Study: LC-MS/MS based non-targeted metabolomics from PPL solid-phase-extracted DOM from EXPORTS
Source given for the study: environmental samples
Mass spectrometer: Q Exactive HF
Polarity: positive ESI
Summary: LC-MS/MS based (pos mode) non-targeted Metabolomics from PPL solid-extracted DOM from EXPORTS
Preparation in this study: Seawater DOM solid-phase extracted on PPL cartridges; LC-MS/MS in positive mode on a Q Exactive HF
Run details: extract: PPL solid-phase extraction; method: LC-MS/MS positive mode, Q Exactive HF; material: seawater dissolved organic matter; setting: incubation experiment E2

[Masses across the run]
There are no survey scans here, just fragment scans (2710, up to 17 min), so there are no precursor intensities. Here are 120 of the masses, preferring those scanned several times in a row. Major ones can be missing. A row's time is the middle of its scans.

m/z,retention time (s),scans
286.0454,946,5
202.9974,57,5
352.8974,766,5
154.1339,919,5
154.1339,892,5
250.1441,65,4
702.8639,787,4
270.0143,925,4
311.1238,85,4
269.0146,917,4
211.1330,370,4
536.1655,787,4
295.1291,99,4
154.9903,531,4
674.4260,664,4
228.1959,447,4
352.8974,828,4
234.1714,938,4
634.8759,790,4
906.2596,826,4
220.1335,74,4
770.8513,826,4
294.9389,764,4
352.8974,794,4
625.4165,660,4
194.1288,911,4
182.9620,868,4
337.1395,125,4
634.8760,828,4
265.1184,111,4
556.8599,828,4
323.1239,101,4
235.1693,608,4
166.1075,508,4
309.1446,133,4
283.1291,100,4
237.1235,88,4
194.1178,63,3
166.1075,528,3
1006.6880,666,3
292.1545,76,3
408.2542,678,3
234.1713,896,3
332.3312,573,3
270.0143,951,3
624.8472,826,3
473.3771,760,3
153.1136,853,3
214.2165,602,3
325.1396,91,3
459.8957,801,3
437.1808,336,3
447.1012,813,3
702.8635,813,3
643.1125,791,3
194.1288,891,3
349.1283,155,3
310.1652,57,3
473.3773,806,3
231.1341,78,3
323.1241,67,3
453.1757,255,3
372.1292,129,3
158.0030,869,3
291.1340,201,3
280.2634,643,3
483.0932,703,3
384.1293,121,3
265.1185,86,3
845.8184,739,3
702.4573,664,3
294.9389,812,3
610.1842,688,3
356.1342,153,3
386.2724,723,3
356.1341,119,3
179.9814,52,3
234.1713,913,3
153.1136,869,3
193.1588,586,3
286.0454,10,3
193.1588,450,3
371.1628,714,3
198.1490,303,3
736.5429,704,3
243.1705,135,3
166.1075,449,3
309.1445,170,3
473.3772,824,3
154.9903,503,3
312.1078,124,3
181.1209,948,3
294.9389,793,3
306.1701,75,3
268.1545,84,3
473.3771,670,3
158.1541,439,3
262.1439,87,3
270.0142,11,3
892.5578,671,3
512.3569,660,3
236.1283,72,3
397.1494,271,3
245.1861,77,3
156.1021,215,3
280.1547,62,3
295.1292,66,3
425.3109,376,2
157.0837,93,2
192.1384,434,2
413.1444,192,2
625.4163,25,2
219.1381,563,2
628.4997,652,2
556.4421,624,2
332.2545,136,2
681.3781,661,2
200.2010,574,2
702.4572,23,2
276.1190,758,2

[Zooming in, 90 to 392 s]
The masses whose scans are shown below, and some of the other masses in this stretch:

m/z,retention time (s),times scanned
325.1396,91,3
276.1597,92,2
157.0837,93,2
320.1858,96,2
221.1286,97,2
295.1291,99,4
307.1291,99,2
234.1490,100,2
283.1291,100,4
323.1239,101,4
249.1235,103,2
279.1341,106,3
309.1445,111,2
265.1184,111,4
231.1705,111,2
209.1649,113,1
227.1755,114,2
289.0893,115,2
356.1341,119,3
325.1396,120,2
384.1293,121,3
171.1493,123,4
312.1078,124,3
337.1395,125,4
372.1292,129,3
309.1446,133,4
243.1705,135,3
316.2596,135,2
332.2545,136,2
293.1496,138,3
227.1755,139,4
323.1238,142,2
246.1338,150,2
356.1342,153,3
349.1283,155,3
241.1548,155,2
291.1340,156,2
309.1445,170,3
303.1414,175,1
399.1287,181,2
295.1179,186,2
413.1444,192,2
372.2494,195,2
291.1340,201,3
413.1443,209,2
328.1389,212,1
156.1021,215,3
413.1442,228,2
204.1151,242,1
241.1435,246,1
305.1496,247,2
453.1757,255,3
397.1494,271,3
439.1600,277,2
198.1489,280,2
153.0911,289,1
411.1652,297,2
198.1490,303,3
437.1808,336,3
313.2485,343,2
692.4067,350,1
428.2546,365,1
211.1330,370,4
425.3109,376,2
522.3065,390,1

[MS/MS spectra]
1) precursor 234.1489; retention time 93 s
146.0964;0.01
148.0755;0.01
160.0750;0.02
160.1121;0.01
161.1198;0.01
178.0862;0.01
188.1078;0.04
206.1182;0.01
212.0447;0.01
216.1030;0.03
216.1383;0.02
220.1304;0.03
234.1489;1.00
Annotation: Composition C14H20NO2+; not identified further. (p = 0.98).
Peaks:
146.0964: C10H12N+
148.0755: C9H10NO+
160.1121: C11H14N+
161.1198: C11H15N+•
178.0862: C10H12NO2+
188.1078: C12H14NO+
206.1182: C12H16NO2+
216.1383: C14H18NO+
234.1489: precursor

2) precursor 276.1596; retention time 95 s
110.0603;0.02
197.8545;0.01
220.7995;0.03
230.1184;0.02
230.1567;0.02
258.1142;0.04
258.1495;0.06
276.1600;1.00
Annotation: Composition C16H22NO3+; not identified further. (p = 0.95).
Candidates for C16H21NO3 [M+H]+, with the chance of each:
Annotine, CC12CC34C5CCCN3CC=CC4(O)C1CC5OC2=O (0.42)
something else (0.58)
Peaks:
110.0603: C6H8NO+
230.1184: C14H16NO2+
258.1495: C16H20NO2+
276.1600: precursor

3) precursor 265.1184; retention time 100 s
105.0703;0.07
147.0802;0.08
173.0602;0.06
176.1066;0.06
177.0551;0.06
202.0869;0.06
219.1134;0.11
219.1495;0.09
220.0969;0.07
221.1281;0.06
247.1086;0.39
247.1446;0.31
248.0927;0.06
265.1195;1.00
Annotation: Composition C13H17N2O4+; not identified further. (p = 0.99).
Peaks:
105.0703: C8H9+
147.0802: C10H11O+
173.0602: C11H9O2+
176.1066: C11H14NO+
177.0551: C10H9O3+
202.0869: C12H12NO2+
219.1134: C12H15N2O2+
220.0969: C12H14NO3+
247.1086: C13H15N2O3+
248.0927: C13H14NO4+
265.1195: precursor

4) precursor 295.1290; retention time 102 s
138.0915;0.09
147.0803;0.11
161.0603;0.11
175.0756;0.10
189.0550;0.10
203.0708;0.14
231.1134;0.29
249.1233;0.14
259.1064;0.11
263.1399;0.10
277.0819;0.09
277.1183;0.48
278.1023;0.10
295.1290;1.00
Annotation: Composition C14H19N2O5+; not identified further. (p = 0.99).
Peaks:
138.0915: C8H12NO+
147.0803: C10H11O+
161.0603: C10H9O2+
175.0756: C11H11O2+
189.0550: C11H9O3+
203.0708: C12H11O3+
231.1134: C13H15N2O2+
249.1233: C13H17N2O3+
277.1183: C14H17N2O4+
278.1023: C14H16NO5+
295.1290: precursor

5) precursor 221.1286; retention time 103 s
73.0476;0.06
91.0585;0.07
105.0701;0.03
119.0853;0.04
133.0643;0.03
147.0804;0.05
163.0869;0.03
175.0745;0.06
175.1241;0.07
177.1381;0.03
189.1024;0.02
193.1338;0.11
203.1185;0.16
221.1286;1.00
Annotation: Composition C12H17N2O2+; not identified further. (p = 0.98).
Peaks:
105.0701: C8H9+
119.0853: C9H11+
133.0643: C9H9O+
147.0804: C10H11O+
163.0869: C9H11N2O+
175.1241: C11H15N2+
189.1024: C11H13N2O+
193.1338: C11H17N2O+
203.1185: C12H15N2O+
221.1286: precursor

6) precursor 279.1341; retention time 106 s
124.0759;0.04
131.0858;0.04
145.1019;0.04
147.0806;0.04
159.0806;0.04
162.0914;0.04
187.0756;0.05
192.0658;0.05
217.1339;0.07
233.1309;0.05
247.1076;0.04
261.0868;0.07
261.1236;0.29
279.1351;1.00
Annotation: Best ion formula, uncertain: C14H19N2O4+. (p = 0.60).
Peaks:
124.0759: C7H10NO+
131.0858: C10H11+
145.1019: C11H13+
147.0806: C10H11O+
159.0806: C11H11O+
162.0914: C10H12NO+
187.0756: C12H11O2+
192.0658: C10H10NO3+
217.1339: C13H17N2O+
247.1076: C13H15N2O3+
261.1236: C14H17N2O3+
279.1351: precursor

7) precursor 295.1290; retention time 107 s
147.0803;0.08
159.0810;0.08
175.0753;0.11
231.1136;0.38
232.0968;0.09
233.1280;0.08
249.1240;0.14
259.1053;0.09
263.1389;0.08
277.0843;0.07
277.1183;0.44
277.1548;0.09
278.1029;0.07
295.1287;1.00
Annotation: Composition C14H19N2O5+; not identified further. (p = 1.00).
Peaks:
147.0803: C10H11O+
159.0810: C11H11O+
175.0753: C11H11O2+
231.1136: C13H15N2O2+
232.0968: C13H14NO3+
249.1240: C13H17N2O3+
277.1183: C14H17N2O4+
278.1029: C14H16NO5+
295.1287: precursor

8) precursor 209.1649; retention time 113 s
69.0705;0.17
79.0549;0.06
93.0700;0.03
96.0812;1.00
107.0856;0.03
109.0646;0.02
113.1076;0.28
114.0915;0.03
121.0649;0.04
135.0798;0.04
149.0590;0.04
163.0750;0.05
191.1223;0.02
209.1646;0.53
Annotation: Composition C12H21N2O+; not identified further. (p = 0.99).
Candidates for C12H20N2O [M+H]+, with the chance of each:
1-(3,4,5,6-tetrahydro-2H-azepin-7-yl)azepan-2-one, O=C1CCCCCN1C1=NCCCCC1 (0.12)
something else (0.88)
Peaks:
69.0705: C5H9+
79.0549: C6H7+
96.0812: C6H10N+
113.1076: C6H13N2+
121.0649: C8H9O+
209.1646: precursor

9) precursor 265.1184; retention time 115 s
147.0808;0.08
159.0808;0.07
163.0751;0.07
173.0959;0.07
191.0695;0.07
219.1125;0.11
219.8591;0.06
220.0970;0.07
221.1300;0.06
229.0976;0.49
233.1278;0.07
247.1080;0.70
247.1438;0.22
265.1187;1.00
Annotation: Composition C13H17N2O4+; not identified further. (p = 0.99).
Peaks:
147.0808: C10H11O+
159.0808: C11H11O+
163.0751: C10H11O2+
173.0959: C12H13O+
219.1125: C12H15N2O2+
220.0970: C12H14NO3+
221.1300: C12H17N2O2+
229.0976: C13H13N2O2+
247.1080: C13H15N2O3+
265.1187: precursor

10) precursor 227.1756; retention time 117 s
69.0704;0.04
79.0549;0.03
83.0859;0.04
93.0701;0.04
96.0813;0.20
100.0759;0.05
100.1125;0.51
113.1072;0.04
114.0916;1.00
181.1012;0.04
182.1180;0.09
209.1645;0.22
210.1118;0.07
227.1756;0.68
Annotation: Composition C12H23N2O2+; not identified further. (p = 0.99).
Peaks:
69.0704: C5H9+
96.0813: C6H10N+
100.0759: C5H10NO+
100.1125: C6H14N+
113.1072: C6H13N2+
114.0916: C6H12NO+
182.1180: C10H16NO2+
209.1645: C12H21N2O+
227.1756: precursor

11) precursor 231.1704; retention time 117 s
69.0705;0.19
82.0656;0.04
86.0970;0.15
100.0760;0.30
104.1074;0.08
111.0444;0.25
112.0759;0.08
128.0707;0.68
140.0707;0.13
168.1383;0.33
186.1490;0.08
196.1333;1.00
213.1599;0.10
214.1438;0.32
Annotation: Composition C11H23N2O3+; not identified further. (p = 1.00). Likely class: Fatty Acyls.
Candidates for C11H22N2O3 [M+H]+, with the chance of each:
NC(=O)CCCCC(=O)NCCCCCO (in silico) (0.14)
something else (0.86)
Peaks:
69.0705: C5H9+
86.0970: C5H12N+
100.0760: C5H10NO+
104.1074: C5H14NO+
111.0444: C6H7O2+
112.0759: C6H10NO+
128.0707: C6H10NO2+
168.1383: C10H18NO+
186.1490: C10H20NO2+
196.1333: C11H18NO2+
213.1599: C11H21N2O2+
214.1438: C11H20NO3+

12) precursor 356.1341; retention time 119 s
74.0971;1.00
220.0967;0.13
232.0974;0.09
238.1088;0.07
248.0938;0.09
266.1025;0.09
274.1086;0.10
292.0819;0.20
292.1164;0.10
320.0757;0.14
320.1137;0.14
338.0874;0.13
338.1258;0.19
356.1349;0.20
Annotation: Composition C16H22NO8+; not identified further. (p = 0.94).
Peaks:
74.0971: C4H12N+
220.0967: C12H14NO3+
232.0974: C13H14NO3+
238.1088: C12H16NO4+
266.1025: C13H16NO5+
274.1086: C15H16NO4+
292.0819: C14H14NO6+
320.1137: C16H18NO6+
356.1349: precursor

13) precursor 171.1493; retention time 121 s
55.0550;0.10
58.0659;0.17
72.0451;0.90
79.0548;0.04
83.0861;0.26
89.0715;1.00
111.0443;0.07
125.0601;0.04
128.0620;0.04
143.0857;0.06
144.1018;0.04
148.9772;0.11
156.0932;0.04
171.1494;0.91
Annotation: C9H19N2O+; most likely C9H18N2O as [M+H]+. No structure assigned. (p = 0.95).
Candidates for C9H18N2O [M+H]+, with the chance of each:
3-Cyclohexyl-1,1-dimethylurea, CN(C)C(=O)NC1CCCCC1 (0.44)
something else (0.56)
Peaks:
55.0550: C4H7+
58.0659: C3H8N+
72.0451: C3H6NO+
83.0861: C6H11+
89.0715: C3H9N2O+
171.1494: precursor

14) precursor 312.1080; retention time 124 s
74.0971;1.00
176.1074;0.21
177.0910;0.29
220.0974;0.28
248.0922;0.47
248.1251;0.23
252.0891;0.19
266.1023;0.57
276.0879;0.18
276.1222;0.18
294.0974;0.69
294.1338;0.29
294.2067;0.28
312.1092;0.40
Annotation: C14H18NO7+; most likely C14H17NO7 as [M+H]+. No structure assigned. (p = 0.82).
Peaks:
74.0971: C4H12N+
176.1074: C11H14NO+
177.0910: C11H13O2+
220.0974: C12H14NO3+
248.0922: C13H14NO4+
266.1023: C13H16NO5+
276.0879: C14H14NO5+
294.0974: C14H16NO6+
312.1092: precursor

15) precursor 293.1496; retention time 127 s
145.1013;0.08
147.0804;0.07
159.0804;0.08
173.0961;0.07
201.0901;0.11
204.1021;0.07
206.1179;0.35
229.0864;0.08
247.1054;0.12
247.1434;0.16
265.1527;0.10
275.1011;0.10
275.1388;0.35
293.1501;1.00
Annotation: Composition C15H21N2O4+; not identified further. (p = 0.94).
Candidates for C15H20N2O4 [M+H]+, with the chance of each:
Epiderstatin, CC1CC(C)C(O)=NC1=CC(=O)CC1CC(=O)N=C(O)C1 (0.28)
something else (0.72)
Peaks:
145.1013: C11H13+
147.0804: C10H11O+
159.0804: C11H11O+
173.0961: C12H13O+
204.1021: C12H14NO2+
206.1179: C12H16NO2+
229.0864: C14H13O3+
293.1501: precursor

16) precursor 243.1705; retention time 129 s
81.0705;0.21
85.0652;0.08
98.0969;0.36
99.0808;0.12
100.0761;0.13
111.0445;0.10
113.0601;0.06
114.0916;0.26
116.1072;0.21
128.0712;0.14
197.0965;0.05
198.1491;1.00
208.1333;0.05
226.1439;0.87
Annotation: Composition C12H23N2O3+; not identified further. (p = 1.00).
Peaks:
81.0705: C6H9+
85.0652: C5H9O+
98.0969: C6H12N+
99.0808: C6H11O+
100.0761: C5H10NO+
111.0445: C6H7O2+
113.0601: C6H9O2+
114.0916: C6H12NO+
116.1072: C6H14NO+
128.0712: C6H10NO2+
198.1491: C11H20NO2+
208.1333: C12H18NO2+
226.1439: C12H20NO3+

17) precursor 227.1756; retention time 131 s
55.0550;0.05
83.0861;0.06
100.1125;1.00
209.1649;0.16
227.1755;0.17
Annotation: Composition C12H23N2O2+; not identified further. (p = 1.00).
Peaks:
55.0550: C4H7+
83.0861: C6H11+
100.1125: C6H14N+
209.1649: C12H21N2O+
227.1755: precursor

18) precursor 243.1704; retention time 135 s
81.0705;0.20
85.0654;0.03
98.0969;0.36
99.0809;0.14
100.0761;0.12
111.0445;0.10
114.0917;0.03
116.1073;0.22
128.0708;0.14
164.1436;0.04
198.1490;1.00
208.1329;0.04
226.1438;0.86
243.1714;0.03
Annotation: Composition C12H23N2O3+; not identified further. (p = 1.00).
Peaks:
81.0705: C6H9+
98.0969: C6H12N+
99.0809: C6H11O+
100.0761: C5H10NO+
111.0445: C6H7O2+
116.1073: C6H14NO+
128.0708: C6H10NO2+
198.1490: C11H20NO2+
226.1438: C12H20NO3+
243.1714: precursor

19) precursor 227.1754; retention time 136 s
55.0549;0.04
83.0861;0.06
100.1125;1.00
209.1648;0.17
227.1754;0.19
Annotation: Composition C12H23N2O2+; not identified further. (p = 1.00).
Peaks:
55.0549: C4H7+
83.0861: C6H11+
100.1125: C6H14N+
209.1648: C12H21N2O+
227.1754: precursor

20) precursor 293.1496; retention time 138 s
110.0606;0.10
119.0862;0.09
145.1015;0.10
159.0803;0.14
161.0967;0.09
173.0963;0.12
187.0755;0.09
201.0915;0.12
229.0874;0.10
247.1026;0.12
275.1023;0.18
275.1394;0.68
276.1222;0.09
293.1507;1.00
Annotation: Composition C15H21N2O4+; not identified further. (p = 0.95).
Candidates for C15H20N2O4 [M+H]+, with the chance of each:
Epiderstatin, CC1CC(C)C(O)=NC1=CC(=O)CC1CC(=O)N=C(O)C1 (0.19)
CC12C(=O)N3CCCN4C(=O)C1(C)C1(C)C4(O)OC3C21C (0.03)
something else (0.78)
Peaks:
110.0606: C6H8NO+
119.0862: C9H11+
145.1015: C11H13+
159.0803: C11H11O+
161.0967: C11H13O+
173.0963: C12H13O+
187.0755: C12H11O2+
201.0915: C13H13O2+
229.0874: C14H13O3+
275.1394: C15H19N2O3+
293.1507: precursor

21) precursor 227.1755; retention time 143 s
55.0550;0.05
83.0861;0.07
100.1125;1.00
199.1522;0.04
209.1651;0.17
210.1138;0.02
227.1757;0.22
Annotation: Composition C12H23N2O2+; not identified further. (p = 1.00).
Peaks:
55.0550: C4H7+
83.0861: C6H11+
100.1125: C6H14N+
209.1651: C12H21N2O+
227.1757: precursor

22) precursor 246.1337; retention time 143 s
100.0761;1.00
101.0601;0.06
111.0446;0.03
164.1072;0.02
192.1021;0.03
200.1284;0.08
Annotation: C11H20NO5+; most likely C11H19NO5 as [M+H]+. No structure assigned. (p = 1.00).
Candidates for C11H19NO5 [M+H]+, with the chance of each:
O=C(O)CCCCNC(=O)CCCCC(=O)O (in silico) (0.15)
6-[(3-hydroxyoxolan-3-yl)methylamino]-6-oxohexanoic acid, O=C(O)CCCCC(=O)NCC1(O)CCOC1 (0.03)
something else (0.82)
Peaks:
100.0761: C5H10NO+
101.0601: C5H9O2+
200.1284: C10H18NO3+

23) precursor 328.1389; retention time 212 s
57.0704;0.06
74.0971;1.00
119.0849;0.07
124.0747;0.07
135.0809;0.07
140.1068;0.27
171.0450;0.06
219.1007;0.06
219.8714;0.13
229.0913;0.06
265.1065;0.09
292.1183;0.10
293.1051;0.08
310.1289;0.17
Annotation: Composition C15H22NO7+; not identified further. A better scan would help confirm this. (p = 0.96).
Peaks:
57.0704: C4H9+
74.0971: C4H12N+
119.0849: C9H11+
135.0809: C9H11O+
140.1068: C8H14NO+
171.0450: C11H7O2+
292.1183: C15H18NO5+
310.1289: C15H20NO6+

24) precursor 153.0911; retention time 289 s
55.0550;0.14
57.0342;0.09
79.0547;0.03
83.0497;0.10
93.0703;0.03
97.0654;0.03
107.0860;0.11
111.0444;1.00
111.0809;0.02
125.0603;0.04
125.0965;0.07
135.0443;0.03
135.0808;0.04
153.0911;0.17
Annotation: C9H13O2+; most likely C9H12O2 as [M+H]+. No structure assigned. (p = 0.81).
Candidates for C9H12O2 [M+H]+, with the chance of each:
2-Isopropyl-1,4-benzenediol, CC(C)c1cc(O)ccc1O (0.10)
4-butylcyclopent-4-ene-1,3-dione, CCCCC1=CC(=O)CC1=O (0.07)
3-butylidene-5-methylfuran-2-one, CCCC=C1C=C(C)OC1=O (0.05)
something else (0.78)
Peaks:
55.0550: C4H7+
57.0342: C3H5O+
83.0497: C5H7O+
107.0860: C8H11+
111.0444: C6H7O2+
125.0603: C7H9O2+
125.0965: C8H13O+
153.0911: precursor

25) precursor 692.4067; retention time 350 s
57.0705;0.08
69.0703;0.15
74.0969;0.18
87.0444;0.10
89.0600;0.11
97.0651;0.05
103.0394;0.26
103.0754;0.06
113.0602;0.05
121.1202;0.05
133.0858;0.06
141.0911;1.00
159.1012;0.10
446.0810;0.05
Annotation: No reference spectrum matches. Candidate ion formulas, none certain: C30H62NO16+ 0.64. If C30H62NO16+: fragments: 159.1012 C8H15O3+, 141.0911 C8H13O2+, 133.0858 C6H13O3+, 113.0602 C6H9O2+, 103.0754 C5H11O2+, 103.0394 C4H7O3+, 97.0651 C6H9O+, 89.0600 C4H9O2+, 87.0444 C4H7O2+, 69.0703 C5H9+, 57.0705 C4H9+.

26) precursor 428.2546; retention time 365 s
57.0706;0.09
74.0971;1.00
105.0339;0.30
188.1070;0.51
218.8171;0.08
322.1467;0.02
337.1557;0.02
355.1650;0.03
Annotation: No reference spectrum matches. Candidate ion formulas, none certain: C24H34N3O4+ 0.72. The first would be C24H33N3O4 as [M+H]+. If C24H34N3O4+: assigned product ions: 188.1070 C12H14NO+, 105.0339 C7H5O+, 74.0971 C4H12N+, 57.0706 C4H9+.

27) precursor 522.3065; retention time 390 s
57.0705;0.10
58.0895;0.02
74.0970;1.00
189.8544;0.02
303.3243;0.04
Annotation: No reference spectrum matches. Candidate ion formulas, none certain: C28H44NO8+ 0.57. If C28H44NO8+: assigned ions: 74.0970 C4H12N+, 57.0705 C4H9+.

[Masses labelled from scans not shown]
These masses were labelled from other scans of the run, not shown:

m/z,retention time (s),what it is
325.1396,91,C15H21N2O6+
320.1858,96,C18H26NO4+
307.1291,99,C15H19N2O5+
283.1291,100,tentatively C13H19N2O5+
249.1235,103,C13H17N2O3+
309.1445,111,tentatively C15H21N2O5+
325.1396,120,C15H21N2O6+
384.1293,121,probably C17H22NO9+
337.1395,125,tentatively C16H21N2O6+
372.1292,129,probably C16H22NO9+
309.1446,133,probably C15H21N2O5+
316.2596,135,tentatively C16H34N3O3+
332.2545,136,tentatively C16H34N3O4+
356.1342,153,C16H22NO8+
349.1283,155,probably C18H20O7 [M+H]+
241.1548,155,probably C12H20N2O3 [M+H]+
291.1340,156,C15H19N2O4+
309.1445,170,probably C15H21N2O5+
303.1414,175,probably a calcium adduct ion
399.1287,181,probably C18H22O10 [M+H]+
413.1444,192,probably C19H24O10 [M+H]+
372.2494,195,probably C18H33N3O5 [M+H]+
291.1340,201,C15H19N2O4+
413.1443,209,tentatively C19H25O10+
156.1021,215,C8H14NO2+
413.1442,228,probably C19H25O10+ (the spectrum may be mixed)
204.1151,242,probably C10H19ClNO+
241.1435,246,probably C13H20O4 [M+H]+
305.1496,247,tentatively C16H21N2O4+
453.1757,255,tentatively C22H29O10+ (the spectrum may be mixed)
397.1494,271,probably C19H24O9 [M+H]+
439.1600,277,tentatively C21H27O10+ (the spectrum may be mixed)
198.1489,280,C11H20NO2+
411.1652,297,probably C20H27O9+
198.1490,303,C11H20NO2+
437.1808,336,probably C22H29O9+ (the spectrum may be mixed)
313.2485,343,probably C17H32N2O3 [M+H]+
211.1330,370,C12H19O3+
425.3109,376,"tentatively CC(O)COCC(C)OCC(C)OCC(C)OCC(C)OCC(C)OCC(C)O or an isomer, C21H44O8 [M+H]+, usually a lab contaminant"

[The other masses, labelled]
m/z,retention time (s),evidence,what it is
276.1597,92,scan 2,C16H22NO3+
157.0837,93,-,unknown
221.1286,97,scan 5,C12H17N2O2+
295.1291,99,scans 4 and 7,C14H19N2O5+
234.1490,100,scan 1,C14H20NO2+
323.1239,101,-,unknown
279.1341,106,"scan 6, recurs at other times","tentatively C14H19N2O4+ (perhaps background, or a peak's tail)"
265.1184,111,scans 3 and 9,C13H17N2O4+
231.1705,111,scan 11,C11H23N2O3+
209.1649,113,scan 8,C12H21N2O+
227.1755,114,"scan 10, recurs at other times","C12H23N2O2+ (perhaps background, or a peak's tail)"
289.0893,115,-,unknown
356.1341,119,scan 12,C16H22NO8+
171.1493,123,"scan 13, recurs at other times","probably C9H18N2O [M+H]+ (perhaps background, or a peak's tail)"
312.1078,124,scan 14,probably C14H17NO7 [M+H]+
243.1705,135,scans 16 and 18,C12H23N2O3+
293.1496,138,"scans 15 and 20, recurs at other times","C15H21N2O4+ (perhaps background, or a peak's tail)"
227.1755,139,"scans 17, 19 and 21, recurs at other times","C12H23N2O2+ (perhaps background, or a peak's tail)"
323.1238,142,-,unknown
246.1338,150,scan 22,probably C11H19NO5 [M+H]+
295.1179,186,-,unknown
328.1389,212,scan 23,probably C15H22NO7+
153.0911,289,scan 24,probably C9H12O2 [M+H]+
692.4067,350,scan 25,unknown
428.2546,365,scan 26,unknown
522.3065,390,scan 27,unknown